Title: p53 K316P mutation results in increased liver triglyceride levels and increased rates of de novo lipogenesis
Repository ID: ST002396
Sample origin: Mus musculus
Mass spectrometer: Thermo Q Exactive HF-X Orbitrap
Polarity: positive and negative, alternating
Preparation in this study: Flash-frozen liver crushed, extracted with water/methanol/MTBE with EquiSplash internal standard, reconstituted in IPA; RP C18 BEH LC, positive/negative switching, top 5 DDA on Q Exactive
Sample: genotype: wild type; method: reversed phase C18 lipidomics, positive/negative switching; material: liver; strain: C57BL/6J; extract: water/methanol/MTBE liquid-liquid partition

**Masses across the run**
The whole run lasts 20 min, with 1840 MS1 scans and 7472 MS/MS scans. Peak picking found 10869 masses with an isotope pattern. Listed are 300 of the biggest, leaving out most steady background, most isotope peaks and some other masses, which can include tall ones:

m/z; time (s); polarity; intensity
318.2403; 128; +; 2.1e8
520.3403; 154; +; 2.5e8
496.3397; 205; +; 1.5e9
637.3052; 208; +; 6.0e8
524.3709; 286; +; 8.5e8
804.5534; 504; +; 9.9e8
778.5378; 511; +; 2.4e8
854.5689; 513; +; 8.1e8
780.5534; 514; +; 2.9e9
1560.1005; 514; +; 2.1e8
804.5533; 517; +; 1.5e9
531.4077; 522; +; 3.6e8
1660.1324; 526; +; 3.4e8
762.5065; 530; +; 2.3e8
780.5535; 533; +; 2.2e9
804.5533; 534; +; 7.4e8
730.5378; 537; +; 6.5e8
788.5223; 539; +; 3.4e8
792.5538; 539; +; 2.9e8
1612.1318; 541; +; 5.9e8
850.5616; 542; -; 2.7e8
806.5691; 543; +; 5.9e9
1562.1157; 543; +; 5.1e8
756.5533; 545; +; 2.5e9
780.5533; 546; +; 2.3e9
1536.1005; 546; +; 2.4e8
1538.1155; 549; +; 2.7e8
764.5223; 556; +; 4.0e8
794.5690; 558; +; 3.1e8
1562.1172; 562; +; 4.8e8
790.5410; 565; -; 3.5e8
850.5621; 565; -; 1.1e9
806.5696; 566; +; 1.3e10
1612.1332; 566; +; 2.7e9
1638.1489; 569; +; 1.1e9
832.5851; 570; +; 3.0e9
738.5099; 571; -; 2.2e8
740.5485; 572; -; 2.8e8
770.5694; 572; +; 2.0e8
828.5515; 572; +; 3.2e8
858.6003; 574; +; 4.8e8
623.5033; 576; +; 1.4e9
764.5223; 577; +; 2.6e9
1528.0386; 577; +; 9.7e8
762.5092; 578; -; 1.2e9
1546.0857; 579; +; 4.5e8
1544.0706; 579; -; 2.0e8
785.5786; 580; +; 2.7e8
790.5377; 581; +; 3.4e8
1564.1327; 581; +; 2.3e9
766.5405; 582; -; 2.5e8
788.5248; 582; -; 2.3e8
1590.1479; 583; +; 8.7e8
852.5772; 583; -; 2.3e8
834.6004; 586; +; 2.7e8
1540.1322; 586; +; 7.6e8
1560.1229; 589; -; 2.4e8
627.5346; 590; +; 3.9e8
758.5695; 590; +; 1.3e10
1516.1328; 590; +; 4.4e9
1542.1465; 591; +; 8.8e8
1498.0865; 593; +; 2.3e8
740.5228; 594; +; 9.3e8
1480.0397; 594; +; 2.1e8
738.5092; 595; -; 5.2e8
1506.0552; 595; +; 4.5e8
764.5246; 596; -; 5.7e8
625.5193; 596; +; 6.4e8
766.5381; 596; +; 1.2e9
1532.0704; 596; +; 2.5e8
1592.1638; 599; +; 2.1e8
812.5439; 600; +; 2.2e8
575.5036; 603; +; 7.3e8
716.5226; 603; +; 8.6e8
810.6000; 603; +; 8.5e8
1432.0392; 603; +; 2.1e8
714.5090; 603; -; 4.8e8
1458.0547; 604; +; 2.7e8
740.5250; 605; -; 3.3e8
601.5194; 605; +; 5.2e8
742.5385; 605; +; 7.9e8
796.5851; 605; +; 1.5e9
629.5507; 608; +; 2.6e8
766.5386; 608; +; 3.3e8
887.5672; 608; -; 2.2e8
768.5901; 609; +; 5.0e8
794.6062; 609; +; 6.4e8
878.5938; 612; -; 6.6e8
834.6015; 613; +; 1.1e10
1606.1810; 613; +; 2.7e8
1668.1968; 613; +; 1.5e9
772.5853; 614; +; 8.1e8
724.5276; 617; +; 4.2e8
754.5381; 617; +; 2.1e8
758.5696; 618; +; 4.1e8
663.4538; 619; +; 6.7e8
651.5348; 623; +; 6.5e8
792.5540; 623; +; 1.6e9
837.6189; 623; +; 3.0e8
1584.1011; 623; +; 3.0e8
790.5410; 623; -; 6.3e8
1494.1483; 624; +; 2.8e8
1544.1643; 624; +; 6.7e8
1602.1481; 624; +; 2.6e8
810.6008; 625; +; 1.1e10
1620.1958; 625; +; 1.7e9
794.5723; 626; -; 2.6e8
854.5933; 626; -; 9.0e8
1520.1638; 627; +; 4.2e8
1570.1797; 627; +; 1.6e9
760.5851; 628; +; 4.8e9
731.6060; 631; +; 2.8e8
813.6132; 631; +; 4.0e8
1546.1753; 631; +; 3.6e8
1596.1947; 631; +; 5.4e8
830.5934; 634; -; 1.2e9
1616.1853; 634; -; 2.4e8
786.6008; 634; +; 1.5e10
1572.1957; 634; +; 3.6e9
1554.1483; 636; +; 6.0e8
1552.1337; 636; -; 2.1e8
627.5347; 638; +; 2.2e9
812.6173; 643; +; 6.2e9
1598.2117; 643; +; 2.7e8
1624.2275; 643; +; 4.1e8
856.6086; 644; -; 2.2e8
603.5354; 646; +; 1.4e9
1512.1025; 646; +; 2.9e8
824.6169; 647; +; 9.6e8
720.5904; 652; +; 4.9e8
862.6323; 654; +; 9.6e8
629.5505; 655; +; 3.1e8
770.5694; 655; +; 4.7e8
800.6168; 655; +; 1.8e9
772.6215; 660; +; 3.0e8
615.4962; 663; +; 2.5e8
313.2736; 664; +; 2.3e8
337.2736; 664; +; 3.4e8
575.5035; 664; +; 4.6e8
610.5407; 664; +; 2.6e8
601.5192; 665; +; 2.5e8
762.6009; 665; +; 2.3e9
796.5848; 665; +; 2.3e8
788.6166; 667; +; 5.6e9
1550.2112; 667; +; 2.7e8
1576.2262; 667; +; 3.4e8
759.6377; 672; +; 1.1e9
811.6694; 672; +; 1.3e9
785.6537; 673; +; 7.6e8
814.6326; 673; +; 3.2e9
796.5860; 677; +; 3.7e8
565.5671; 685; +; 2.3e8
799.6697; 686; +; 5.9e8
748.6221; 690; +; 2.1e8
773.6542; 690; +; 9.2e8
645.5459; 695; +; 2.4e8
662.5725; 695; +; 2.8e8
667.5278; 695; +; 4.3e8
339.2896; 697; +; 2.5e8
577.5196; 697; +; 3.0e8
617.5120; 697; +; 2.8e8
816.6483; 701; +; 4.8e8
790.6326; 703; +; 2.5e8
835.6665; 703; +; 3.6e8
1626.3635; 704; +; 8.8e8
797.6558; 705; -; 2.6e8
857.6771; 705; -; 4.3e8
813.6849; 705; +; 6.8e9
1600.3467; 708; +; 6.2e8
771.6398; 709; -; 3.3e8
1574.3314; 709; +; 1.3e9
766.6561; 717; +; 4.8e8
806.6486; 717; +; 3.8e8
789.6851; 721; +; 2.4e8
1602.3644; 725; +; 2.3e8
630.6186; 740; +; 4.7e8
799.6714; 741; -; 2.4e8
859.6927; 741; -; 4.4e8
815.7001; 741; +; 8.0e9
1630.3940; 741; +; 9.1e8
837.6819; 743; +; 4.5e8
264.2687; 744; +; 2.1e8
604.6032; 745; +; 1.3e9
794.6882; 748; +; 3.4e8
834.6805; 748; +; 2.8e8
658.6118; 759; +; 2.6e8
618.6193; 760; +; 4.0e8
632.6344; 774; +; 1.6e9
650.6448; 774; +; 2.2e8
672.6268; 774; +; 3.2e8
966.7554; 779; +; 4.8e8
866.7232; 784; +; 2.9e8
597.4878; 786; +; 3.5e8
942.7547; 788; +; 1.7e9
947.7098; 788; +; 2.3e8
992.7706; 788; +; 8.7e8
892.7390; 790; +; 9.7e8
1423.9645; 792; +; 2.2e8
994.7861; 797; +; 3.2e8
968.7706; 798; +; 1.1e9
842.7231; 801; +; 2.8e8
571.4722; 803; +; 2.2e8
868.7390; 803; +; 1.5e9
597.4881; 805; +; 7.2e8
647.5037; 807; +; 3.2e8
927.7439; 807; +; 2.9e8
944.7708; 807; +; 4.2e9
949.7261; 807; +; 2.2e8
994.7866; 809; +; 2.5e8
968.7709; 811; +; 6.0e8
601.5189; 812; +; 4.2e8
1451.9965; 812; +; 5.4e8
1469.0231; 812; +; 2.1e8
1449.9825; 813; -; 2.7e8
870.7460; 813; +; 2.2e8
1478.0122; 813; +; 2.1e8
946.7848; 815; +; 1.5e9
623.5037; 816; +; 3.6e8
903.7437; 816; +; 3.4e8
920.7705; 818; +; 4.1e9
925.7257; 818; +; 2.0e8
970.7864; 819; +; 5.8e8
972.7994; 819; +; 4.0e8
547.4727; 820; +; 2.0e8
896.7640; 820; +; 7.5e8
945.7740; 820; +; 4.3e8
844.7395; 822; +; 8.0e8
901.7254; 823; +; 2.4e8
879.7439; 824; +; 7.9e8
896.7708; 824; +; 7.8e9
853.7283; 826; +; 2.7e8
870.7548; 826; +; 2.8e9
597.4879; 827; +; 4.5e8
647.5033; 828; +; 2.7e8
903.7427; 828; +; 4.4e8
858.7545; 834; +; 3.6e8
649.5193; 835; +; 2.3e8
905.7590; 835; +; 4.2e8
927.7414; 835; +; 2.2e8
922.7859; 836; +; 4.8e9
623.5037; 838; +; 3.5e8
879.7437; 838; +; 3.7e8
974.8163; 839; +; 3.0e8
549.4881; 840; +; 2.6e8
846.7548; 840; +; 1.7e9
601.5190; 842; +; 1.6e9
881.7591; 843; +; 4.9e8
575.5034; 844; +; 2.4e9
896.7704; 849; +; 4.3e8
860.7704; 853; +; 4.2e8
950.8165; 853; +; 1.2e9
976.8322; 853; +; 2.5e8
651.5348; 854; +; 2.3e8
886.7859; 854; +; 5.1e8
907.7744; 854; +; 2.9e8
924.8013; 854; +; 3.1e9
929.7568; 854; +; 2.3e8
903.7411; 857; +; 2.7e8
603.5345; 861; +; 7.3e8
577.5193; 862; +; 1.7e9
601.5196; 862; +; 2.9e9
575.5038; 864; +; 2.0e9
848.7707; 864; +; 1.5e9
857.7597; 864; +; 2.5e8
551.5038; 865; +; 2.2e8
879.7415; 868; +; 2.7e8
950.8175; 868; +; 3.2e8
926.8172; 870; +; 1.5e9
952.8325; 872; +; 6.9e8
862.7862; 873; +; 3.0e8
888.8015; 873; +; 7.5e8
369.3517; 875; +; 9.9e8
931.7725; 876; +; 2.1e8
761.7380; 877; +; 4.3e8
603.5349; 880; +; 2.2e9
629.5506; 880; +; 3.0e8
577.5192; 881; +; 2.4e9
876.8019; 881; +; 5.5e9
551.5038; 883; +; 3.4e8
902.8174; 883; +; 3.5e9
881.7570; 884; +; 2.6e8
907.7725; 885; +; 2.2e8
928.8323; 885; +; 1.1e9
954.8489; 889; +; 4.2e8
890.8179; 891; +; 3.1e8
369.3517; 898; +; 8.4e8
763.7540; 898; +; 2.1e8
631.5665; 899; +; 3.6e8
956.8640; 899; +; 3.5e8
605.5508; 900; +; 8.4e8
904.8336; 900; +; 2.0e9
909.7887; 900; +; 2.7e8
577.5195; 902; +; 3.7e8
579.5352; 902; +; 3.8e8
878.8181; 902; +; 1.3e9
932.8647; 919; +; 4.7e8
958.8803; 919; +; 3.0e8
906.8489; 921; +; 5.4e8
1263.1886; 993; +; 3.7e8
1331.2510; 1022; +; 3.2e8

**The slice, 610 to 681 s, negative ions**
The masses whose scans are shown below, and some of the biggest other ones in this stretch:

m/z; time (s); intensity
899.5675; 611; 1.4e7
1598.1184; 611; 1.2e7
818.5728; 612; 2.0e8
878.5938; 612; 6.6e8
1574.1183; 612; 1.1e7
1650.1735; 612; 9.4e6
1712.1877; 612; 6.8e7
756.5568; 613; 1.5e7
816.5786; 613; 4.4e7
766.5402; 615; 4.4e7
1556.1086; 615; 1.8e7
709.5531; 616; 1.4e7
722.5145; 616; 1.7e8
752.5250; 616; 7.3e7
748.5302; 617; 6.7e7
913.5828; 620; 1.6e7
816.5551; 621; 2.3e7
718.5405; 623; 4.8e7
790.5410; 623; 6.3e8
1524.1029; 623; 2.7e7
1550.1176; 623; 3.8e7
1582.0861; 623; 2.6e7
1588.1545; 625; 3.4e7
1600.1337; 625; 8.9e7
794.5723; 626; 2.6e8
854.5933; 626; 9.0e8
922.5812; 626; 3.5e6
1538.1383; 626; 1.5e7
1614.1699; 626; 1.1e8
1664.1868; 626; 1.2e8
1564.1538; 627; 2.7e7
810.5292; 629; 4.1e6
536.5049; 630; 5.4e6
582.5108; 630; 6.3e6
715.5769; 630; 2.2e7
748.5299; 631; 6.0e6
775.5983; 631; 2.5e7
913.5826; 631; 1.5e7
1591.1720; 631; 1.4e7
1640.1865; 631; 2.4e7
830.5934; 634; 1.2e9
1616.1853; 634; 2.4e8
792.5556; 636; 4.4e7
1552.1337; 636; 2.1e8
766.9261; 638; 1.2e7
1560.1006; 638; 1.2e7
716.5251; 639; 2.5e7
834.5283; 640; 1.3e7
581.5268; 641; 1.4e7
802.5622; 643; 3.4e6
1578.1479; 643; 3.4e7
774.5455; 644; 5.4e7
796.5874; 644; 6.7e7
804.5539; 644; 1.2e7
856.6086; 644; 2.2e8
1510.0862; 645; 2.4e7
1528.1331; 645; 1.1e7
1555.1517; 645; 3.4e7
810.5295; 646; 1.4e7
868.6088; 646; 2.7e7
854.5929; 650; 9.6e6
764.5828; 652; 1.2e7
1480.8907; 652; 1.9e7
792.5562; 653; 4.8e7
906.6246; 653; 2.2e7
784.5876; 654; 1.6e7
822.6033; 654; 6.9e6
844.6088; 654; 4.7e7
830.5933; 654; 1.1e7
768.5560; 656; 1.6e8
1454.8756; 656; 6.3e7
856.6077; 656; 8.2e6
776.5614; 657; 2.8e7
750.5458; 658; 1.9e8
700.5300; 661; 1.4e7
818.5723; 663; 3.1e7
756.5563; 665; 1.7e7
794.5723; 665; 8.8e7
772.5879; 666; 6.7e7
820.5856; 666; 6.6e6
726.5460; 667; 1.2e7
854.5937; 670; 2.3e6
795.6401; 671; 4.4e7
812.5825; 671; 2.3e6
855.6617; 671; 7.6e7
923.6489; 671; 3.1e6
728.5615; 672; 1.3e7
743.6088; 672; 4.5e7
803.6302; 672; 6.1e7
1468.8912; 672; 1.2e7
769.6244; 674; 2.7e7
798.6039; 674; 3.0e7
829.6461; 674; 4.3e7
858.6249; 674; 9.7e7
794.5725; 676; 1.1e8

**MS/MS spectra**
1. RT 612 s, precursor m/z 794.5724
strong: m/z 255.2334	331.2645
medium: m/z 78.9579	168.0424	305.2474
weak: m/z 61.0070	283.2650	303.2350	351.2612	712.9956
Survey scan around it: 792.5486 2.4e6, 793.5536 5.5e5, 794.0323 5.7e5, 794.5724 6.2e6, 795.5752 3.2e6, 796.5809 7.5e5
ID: C45H81NO8P-; most likely C45H82NO8P as [M-H]-. No structure assigned. Estimated probability 0.89. Class: Glycerophospholipids. A better scan would help confirm this.
Candidates for C45H82NO8P [M-H]-, with the chance of each:
  PE-NMe2(20:3(5Z,8Z,11Z)/18:1(11Z)), CCCCCCC=CCCCCCCCCCC(=O)OC(COC(=O)CCCC=CCC=CCC=CCCCCCCCC)COP(=O)(O)OCCN(C)C (0.16)
  PE-NMe2(18:1(11Z)/20:3(8Z,11Z,14Z)), CCCCCC=CCC=CCC=CCCCCCCC(=O)OC(COC(=O)CCCCCCCCCC=CCCCCCC)COP(=O)(O)OCCN(C)C (0.13)
  not listed (0.71)
Assigned peaks:
  331.2645 = C22H35O2-
  303.2350 = C20H31O2-
  283.2650 = C18H35O2-
  255.2334 = C16H31O2-

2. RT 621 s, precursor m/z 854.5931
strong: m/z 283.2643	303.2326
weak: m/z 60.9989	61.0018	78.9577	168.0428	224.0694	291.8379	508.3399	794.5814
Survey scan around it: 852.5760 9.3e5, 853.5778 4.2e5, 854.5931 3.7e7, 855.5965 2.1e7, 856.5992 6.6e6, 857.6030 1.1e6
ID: Composition C47H85NO10P-; not identified further.

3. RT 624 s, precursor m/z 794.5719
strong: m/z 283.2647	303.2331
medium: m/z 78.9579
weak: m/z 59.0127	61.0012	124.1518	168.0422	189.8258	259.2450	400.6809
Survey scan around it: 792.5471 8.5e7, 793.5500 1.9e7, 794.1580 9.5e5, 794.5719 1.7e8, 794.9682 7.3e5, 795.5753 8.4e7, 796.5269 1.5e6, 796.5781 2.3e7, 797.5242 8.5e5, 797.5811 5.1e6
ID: C45H81NO8P-; most likely C45H82NO8P as [M-H]-. No structure assigned. Estimated probability 0.96. Class: Glycerophospholipids.
Assigned peaks:
  303.2331 = C20H31O2-
  283.2647 = C18H35O2-
  259.2450 = C19H31-

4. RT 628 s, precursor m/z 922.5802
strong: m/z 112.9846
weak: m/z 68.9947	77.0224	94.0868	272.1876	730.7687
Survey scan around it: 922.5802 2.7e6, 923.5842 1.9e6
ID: Composition C48H86NNaO12P-; not identified further. This ion alone may not settle the call.

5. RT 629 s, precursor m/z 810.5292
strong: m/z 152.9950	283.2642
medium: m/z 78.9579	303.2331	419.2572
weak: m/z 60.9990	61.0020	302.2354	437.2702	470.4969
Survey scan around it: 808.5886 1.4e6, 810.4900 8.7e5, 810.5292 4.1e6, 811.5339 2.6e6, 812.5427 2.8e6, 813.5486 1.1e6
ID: Composition C44H77NO10P-; not identified further.

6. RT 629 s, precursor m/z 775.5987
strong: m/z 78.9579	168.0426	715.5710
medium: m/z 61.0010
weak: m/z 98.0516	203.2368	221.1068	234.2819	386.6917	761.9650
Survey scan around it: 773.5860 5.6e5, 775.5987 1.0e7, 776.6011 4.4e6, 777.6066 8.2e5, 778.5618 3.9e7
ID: Ion formula probably C42H84N2O8P-. This ion alone may not settle the call.

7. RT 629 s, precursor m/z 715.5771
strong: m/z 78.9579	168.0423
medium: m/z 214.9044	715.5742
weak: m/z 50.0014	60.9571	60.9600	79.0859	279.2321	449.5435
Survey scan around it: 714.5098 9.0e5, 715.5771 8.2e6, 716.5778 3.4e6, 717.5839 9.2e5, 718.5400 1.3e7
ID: Composition C40H80N2O6P-; not identified further. A better scan would help confirm this.

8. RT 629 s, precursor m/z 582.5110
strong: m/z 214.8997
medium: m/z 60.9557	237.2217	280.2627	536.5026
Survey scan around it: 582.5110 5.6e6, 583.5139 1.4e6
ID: Composition C35H68NO5-; not identified further. Much of the strong signal is not assigned to this ion.

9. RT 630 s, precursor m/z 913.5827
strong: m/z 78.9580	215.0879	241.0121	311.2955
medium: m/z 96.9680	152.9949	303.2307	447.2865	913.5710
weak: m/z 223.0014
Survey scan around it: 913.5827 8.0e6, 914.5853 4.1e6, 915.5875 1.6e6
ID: Composition C49H86O13P-; not identified further.

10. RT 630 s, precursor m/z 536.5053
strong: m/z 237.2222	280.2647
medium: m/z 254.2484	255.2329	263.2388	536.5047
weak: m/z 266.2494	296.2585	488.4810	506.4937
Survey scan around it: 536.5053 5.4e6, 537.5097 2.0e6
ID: Lipid Cer 34:1;O2 (C34H67NO3, [M-H]-), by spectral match. Belongs to ceramide.
Assigned peaks:
  536.5047 = C34H66NO3- (precursor)
  280.2647 = C18H34NO-
  263.2388 = C18H31O-
  255.2329 = C16H31O2-

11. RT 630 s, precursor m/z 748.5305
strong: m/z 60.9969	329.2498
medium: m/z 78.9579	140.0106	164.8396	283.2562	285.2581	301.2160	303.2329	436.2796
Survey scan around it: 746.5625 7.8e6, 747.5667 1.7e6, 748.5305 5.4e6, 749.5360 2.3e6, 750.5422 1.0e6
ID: Composition C43H75NO7P-; not identified further. A better scan would help confirm this.

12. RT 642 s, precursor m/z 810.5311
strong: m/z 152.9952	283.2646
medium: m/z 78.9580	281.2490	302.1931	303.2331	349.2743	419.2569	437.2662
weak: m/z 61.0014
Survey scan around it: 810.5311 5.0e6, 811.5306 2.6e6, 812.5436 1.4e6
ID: Composition C44H77NO10P-; not identified further. Estimated probability 0.96. Class: Glycerophospholipids.
Assigned peaks:
  419.2569 = C21H40O6P-
  303.2331 = C20H31O2-
  302.1931 = C22H24N-
  283.2646 = C18H35O2-
  281.2490 = C18H33O2-

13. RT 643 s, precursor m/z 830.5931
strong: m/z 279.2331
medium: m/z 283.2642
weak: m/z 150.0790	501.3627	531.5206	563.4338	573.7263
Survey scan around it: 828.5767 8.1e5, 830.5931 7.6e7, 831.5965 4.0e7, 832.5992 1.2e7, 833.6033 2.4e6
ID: Likely the lipid PC 36:2 (C44H84NO8P, [M+HCOO]-). Estimated probability 0.82.
Assigned peaks:
  563.4338 = C34H59O6-
  283.2642 = C18H35O2-
  279.2331 = C18H31O2-

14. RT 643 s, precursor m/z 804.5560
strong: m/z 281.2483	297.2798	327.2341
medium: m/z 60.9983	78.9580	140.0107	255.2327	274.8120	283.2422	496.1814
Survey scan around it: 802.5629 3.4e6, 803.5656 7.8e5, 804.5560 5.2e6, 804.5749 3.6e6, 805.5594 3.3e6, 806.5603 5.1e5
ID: Composition C46H79NO8P-; not identified further.

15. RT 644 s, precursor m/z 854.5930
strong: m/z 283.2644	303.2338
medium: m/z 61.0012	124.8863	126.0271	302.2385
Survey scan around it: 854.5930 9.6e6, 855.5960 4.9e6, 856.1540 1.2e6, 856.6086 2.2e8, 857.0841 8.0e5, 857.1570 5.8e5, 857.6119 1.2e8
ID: Ion formula probably C47H85NO10P-. Estimated probability 0.82. Class: Glycerophospholipids.
Assigned peaks:
  303.2338 = C20H31O2-
  283.2644 = C18H35O2-

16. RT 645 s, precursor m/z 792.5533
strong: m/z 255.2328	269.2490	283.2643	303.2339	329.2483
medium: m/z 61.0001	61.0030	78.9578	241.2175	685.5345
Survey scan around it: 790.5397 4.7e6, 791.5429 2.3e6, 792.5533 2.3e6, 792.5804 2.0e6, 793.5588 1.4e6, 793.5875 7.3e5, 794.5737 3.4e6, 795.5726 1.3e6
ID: Composition C45H79NO8P-; not identified further.

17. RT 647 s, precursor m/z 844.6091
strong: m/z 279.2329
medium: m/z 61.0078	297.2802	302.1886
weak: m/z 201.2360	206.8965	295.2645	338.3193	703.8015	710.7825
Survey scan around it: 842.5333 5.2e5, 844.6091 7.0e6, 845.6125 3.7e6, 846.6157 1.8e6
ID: Composition C46H87NO10P-; not identified further.

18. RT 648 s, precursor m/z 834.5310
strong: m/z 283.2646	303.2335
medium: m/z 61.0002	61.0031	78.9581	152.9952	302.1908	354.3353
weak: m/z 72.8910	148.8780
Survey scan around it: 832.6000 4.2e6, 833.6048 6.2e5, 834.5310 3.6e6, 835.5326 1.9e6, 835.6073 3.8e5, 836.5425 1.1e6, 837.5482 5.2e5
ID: Lipid PS 40:6 (C46H78NO10P, [M-H]-); chains and positions are not fixed. Estimated probability 0.94.
Assigned peaks:
  303.2335 = C20H31O2-
  302.1908 = C15H29NO3P-
  283.2646 = C18H35O2-

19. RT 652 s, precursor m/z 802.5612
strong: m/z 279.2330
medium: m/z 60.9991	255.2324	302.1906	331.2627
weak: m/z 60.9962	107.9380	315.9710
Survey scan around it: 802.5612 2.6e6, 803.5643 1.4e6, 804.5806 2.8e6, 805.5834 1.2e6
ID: Composition C43H81NO10P-; not identified further. Estimated probability 0.99. Class: Glycerophospholipids.
Assigned peaks:
  302.1906 = C15H29NO3P-
  279.2330 = C18H31O2-

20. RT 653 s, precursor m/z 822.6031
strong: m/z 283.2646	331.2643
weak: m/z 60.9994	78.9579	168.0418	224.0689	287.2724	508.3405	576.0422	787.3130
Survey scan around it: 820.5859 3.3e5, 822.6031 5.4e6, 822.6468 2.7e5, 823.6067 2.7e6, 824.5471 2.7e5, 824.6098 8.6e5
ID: C47H85NO8P-; most likely C47H86NO8P as [M-H]-. No structure assigned. Estimated probability 0.93. Class: Glycerophospholipids.
Candidates for C47H86NO8P [M-H]-, with the chance of each:
  CCCCCC=CCC=CCC=CCC=CCCCCCC(=O)OC(COC(=O)CCCCCCCCCCCCCCCCC)COP(=O)(O)OCCN(C)C (0.19)
  CCCCCC=CCC=CCC=CCC=CCCCCCC(=O)OCC(COP(=O)(O)OCCN(C)C)OC(=O)CCCCCCCCCCCCCCCCC (0.11)
  not listed (0.70)
Assigned peaks:
  331.2643 = C22H35O2-
  283.2646 = C18H35O2-

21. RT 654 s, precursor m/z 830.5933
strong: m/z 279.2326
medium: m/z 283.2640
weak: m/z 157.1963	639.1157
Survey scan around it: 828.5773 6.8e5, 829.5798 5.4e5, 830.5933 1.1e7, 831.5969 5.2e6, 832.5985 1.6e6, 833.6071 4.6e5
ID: Ion formula probably C45H85NO10P-.

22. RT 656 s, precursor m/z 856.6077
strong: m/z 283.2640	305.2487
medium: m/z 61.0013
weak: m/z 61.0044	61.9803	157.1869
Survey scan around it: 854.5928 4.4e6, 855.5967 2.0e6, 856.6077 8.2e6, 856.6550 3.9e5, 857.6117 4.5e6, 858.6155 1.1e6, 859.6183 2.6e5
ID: Composition C47H87NO10P-; not identified further. Estimated probability 0.99. Class: Glycerophospholipids.
Assigned peaks:
  305.2487 = C20H33O2-

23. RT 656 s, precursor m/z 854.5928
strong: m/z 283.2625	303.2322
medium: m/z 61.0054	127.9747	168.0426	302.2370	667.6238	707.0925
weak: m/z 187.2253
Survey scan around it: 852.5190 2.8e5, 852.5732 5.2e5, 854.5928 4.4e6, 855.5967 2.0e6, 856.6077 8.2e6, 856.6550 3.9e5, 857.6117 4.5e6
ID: Ion formula probably C47H85NO10P-. A better scan would help confirm this.

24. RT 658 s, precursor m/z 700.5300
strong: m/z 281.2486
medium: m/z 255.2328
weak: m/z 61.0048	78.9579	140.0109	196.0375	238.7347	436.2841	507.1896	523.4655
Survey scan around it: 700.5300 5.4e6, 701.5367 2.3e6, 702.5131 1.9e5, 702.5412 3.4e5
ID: C39H75NO7P-; most likely C39H76NO7P as [M-H]-. No structure assigned. Estimated probability 0.99. Class: Glycerophospholipids.
Assigned peaks:
  436.2841 = C21H43NO6P-
  281.2486 = C18H33O2-

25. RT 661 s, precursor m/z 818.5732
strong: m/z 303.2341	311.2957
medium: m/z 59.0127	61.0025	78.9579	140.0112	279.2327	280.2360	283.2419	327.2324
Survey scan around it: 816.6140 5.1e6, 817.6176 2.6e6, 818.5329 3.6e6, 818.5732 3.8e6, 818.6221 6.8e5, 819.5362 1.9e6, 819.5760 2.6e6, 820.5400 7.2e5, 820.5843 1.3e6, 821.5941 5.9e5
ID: C47H81NO8P-; most likely C47H82NO8P as [M-H]-. No structure assigned. Estimated probability 0.90. Class: Glycerophospholipids.
Assigned peaks:
  327.2324 = C15H36O5P-
  311.2957 = C20H39O2-
  303.2341 = C20H31O2-
  140.0112 = C6H4O4-•

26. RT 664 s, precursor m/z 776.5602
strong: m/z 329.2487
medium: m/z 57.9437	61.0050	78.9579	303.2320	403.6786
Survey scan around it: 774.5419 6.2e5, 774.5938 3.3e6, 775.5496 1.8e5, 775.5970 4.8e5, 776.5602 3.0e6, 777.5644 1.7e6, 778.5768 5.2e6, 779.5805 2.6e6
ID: C45H79NO7P-; most likely C45H80NO7P as [M-H]-. No structure assigned.

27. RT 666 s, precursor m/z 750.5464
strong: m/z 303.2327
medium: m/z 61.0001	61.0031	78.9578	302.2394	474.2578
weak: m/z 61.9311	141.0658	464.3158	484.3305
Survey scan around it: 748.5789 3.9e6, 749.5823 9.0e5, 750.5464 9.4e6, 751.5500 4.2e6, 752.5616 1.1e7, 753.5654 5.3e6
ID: Ion formula probably C43H77NO7P-.

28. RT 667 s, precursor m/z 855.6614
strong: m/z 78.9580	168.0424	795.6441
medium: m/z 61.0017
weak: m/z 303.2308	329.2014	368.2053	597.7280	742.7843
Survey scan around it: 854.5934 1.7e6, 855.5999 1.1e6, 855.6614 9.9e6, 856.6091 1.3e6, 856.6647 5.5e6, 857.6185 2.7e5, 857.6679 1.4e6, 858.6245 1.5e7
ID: sphingomyelin; SM 42:3;O2; C47H91N2O6P; [M+HCOO]-. Only the total of carbons and double bonds is known.
Assigned peaks:
  795.6441 = C46H88N2O6P-
  329.2014 = C16H30N2O3P-
  303.2308 = C15H31N2O4-
  168.0424 = C8H8O4-•

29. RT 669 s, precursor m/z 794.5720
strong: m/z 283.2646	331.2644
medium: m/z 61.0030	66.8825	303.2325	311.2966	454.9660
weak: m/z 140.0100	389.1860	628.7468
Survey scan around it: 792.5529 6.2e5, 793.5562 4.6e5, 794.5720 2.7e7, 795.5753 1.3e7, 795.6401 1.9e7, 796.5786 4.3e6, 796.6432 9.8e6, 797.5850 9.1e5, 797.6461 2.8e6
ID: C45H81NO8P-; most likely C45H82NO8P as [M-H]-. No structure assigned. Estimated probability 0.93. Class: Glycerophospholipids. A better scan would help confirm this.
Assigned peaks:
  331.2644 = C22H35O2-
  311.2966 = C20H39O2-
  283.2646 = C18H35O2-

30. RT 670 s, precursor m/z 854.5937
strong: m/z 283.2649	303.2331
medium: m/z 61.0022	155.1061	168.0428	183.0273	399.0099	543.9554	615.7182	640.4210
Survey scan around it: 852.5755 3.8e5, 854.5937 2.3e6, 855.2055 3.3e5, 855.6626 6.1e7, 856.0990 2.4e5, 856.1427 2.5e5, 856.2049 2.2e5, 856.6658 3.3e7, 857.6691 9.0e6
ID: C47H85NO10P-; most likely C46H84NO8P as [M+HCOO]-. No structure assigned. Estimated probability 0.82. Class: Glycerophospholipids.
Assigned peaks:
  640.4210 = C31H63NO10P-
  303.2331 = C20H31O2-
  283.2649 = C18H35O2-
  168.0428 = C4H11NO4P-

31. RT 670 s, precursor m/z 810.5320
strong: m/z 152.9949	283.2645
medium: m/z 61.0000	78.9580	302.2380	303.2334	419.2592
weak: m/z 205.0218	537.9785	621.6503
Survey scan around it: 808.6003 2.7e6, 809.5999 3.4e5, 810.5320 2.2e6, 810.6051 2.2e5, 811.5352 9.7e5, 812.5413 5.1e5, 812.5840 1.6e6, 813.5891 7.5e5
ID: Composition C44H77NO10P-; not identified further. Estimated probability 0.96. Class: Glycerophospholipids.
Assigned peaks:
  303.2334 = C20H31O2-
  283.2645 = C18H35O2-

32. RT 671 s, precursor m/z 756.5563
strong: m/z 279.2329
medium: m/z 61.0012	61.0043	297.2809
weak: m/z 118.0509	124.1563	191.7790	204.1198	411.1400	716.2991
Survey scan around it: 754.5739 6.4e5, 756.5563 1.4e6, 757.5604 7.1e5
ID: C42H79NO8P-; most likely C42H80NO8P as [M-H]-. No structure assigned. Estimated probability 0.72. Class: Glycerophospholipids.
Assigned peaks:
  297.2809 = C19H37O2-
  279.2329 = C18H31O2-
  118.0509 = C4H8NO3-

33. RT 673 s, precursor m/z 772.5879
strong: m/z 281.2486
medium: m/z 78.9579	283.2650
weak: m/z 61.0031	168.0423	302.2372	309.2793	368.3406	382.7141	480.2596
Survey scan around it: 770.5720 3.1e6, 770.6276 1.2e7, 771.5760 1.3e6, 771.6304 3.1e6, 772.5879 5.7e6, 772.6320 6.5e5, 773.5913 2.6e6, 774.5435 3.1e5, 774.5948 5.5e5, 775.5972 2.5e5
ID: Likely the lipid PE 38:1 (C43H84NO8P, [M-H]-). A better scan would help confirm this. Estimated probability 0.90.
Assigned peaks:
  283.2650 = C18H35O2-
  281.2486 = C18H33O2-

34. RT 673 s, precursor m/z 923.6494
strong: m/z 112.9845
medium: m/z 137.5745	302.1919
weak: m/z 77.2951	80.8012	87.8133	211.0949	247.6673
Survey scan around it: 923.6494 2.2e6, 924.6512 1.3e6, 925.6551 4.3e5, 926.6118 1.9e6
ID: Comes out with scan 28, and the two masses fit one molecule, C47H91N2O6P, as [M+HCOO]- there and [M+HCOO+HCOONa]- here. That would make the ion C49H93N2NaO10P-.

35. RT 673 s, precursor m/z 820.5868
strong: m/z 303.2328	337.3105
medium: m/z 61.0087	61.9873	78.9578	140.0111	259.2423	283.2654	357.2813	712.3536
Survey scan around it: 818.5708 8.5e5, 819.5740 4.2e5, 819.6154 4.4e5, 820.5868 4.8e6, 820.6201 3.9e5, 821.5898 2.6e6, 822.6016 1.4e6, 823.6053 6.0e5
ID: PE 20:4_22:1, C47H84NO8P, [M-H]-; phosphatidylethanolamine by its class-specific fragments.
Assigned peaks:
  357.2813 = C24H37O2-
  283.2654 = C18H35O2-
  140.0111 = C6H4O4-•

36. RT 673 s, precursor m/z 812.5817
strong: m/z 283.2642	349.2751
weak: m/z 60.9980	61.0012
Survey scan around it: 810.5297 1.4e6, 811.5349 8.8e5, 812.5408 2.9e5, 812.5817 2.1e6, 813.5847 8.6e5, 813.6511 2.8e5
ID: Ion formula probably C45H83NO9P-. This ion alone may not settle the call. Estimated probability 0.72.
Assigned peaks:
  349.2751 = C22H37O3-
  283.2642 = C18H35O2-

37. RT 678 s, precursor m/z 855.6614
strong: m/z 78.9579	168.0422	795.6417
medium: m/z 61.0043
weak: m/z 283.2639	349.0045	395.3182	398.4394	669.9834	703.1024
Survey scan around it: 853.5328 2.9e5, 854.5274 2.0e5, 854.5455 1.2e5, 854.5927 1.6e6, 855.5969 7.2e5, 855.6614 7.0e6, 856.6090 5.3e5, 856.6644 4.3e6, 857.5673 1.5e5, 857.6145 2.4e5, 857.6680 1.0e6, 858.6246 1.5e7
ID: Composition C48H92N2O8P-; not identified further.

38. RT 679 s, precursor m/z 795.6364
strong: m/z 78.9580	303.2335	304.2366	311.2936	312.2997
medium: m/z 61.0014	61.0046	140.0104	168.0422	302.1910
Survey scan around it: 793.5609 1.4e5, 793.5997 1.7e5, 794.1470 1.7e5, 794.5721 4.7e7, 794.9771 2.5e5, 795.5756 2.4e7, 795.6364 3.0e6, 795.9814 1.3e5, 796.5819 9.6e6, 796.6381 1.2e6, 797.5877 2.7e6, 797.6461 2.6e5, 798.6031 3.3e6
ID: Elutes with scan 37, whose fragments include this mass, so it may be a piece broken off in the ion source. From this scan alone: Ion formula probably C46H88N2O6P-. A better scan would help confirm this. The spectrum may be mixed.

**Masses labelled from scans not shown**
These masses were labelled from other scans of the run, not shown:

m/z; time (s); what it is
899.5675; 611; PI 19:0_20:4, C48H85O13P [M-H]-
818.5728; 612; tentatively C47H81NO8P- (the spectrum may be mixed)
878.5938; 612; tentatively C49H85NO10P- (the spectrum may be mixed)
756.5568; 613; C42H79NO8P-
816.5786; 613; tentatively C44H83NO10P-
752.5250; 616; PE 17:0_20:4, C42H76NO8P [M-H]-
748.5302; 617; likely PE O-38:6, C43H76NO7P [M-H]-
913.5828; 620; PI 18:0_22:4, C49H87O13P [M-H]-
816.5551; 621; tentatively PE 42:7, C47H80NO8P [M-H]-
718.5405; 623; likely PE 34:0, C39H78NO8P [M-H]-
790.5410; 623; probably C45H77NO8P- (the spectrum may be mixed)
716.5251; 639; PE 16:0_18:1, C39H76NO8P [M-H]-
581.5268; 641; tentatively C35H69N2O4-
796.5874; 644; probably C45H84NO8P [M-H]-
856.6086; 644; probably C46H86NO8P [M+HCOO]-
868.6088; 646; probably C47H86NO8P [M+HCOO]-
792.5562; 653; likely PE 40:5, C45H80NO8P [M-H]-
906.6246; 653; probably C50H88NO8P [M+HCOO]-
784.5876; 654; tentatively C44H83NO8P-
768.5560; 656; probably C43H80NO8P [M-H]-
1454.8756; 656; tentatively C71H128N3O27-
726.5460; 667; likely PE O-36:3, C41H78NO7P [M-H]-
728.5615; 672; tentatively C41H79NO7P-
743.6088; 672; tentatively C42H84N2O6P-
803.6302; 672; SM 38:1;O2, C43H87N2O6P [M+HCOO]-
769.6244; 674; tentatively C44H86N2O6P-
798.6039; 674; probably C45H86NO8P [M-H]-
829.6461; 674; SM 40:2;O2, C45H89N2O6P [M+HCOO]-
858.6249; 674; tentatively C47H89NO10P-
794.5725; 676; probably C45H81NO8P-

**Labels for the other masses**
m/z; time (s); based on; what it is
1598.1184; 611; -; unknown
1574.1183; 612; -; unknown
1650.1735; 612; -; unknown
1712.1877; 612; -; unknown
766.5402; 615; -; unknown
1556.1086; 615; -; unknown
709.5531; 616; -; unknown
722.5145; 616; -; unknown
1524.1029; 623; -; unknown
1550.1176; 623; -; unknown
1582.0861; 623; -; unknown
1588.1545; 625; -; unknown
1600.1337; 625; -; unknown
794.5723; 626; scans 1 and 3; probably C45H82NO8P [M-H]-
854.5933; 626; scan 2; probably C47H85NO10P-
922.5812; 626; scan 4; probably C48H86NNaO12P-
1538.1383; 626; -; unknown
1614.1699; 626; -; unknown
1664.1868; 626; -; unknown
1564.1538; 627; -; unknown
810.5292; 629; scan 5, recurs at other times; probably C44H77NO10P- (perhaps background, or a peak's tail)
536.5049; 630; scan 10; putatively Cer 34:1;O2, C34H67NO3 [M-H]-
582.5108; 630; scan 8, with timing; probably [M+HCOO]- of the molecule that gives 536.5049 (putatively Cer 34:1;O2)
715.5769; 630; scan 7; probably C40H80N2O6P-
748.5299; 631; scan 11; probably C43H75NO7P-
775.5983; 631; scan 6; tentatively C42H84N2O8P-
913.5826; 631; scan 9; probably C49H86O13P-
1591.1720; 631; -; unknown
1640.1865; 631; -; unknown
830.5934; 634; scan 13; likely PC 36:2, C44H84NO8P [M+HCOO]-
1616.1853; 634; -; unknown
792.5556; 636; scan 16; probably C45H79NO8P-
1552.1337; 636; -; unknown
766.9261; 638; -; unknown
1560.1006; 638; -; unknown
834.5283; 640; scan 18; PS 40:6, C46H78NO10P [M-H]-
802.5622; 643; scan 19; C43H81NO10P-
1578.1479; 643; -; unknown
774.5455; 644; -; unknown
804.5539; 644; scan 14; probably C46H79NO8P-
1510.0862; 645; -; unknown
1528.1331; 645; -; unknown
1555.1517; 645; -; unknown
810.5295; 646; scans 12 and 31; C44H77NO10P-
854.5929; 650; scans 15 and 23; tentatively C47H85NO10P-
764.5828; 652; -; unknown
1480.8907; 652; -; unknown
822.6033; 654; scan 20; probably C47H86NO8P [M-H]-
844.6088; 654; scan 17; probably C46H87NO10P-
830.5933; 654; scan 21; tentatively C45H85NO10P-
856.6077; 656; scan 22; C47H87NO10P-
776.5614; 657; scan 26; probably C45H80NO7P [M-H]-
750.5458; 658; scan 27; tentatively C43H77NO7P-
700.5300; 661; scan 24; probably C39H76NO7P [M-H]-
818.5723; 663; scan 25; probably C47H82NO8P [M-H]-
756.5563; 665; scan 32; probably C42H80NO8P [M-H]-
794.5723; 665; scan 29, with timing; probably C45H82NO8P [M-H]-, though it may just be [M+Na-2H]- of the molecule that gives 772.5879 (likely PE 38:1)
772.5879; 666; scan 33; likely PE 38:1, C43H84NO8P [M-H]-
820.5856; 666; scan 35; PE 20:4_22:1, C47H84NO8P [M-H]-
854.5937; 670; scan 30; probably C46H84NO8P [M+HCOO]-
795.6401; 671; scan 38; tentatively C46H88N2O6P- (the spectrum may be mixed)
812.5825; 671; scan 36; tentatively C45H83NO9P-
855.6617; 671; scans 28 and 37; SM 42:3;O2, C47H91N2O6P [M+HCOO]-
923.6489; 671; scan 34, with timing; probably [M+HCOO+HCOONa]- of the molecule that gives 855.6617 (SM 42:3;O2)
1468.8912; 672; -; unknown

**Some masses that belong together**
- At 630 s, 2 masses probably come from one molecule, putatively Cer 34:1;O2 (C34H67NO3): 536.5049 [M-H]- and 582.5108 [M+HCOO]-.
- At 671 s, 2 masses probably come from one molecule, SM 42:3;O2 (C47H91N2O6P): 855.6617 [M+HCOO]- and 923.6489 [M+HCOO+HCOONa]-.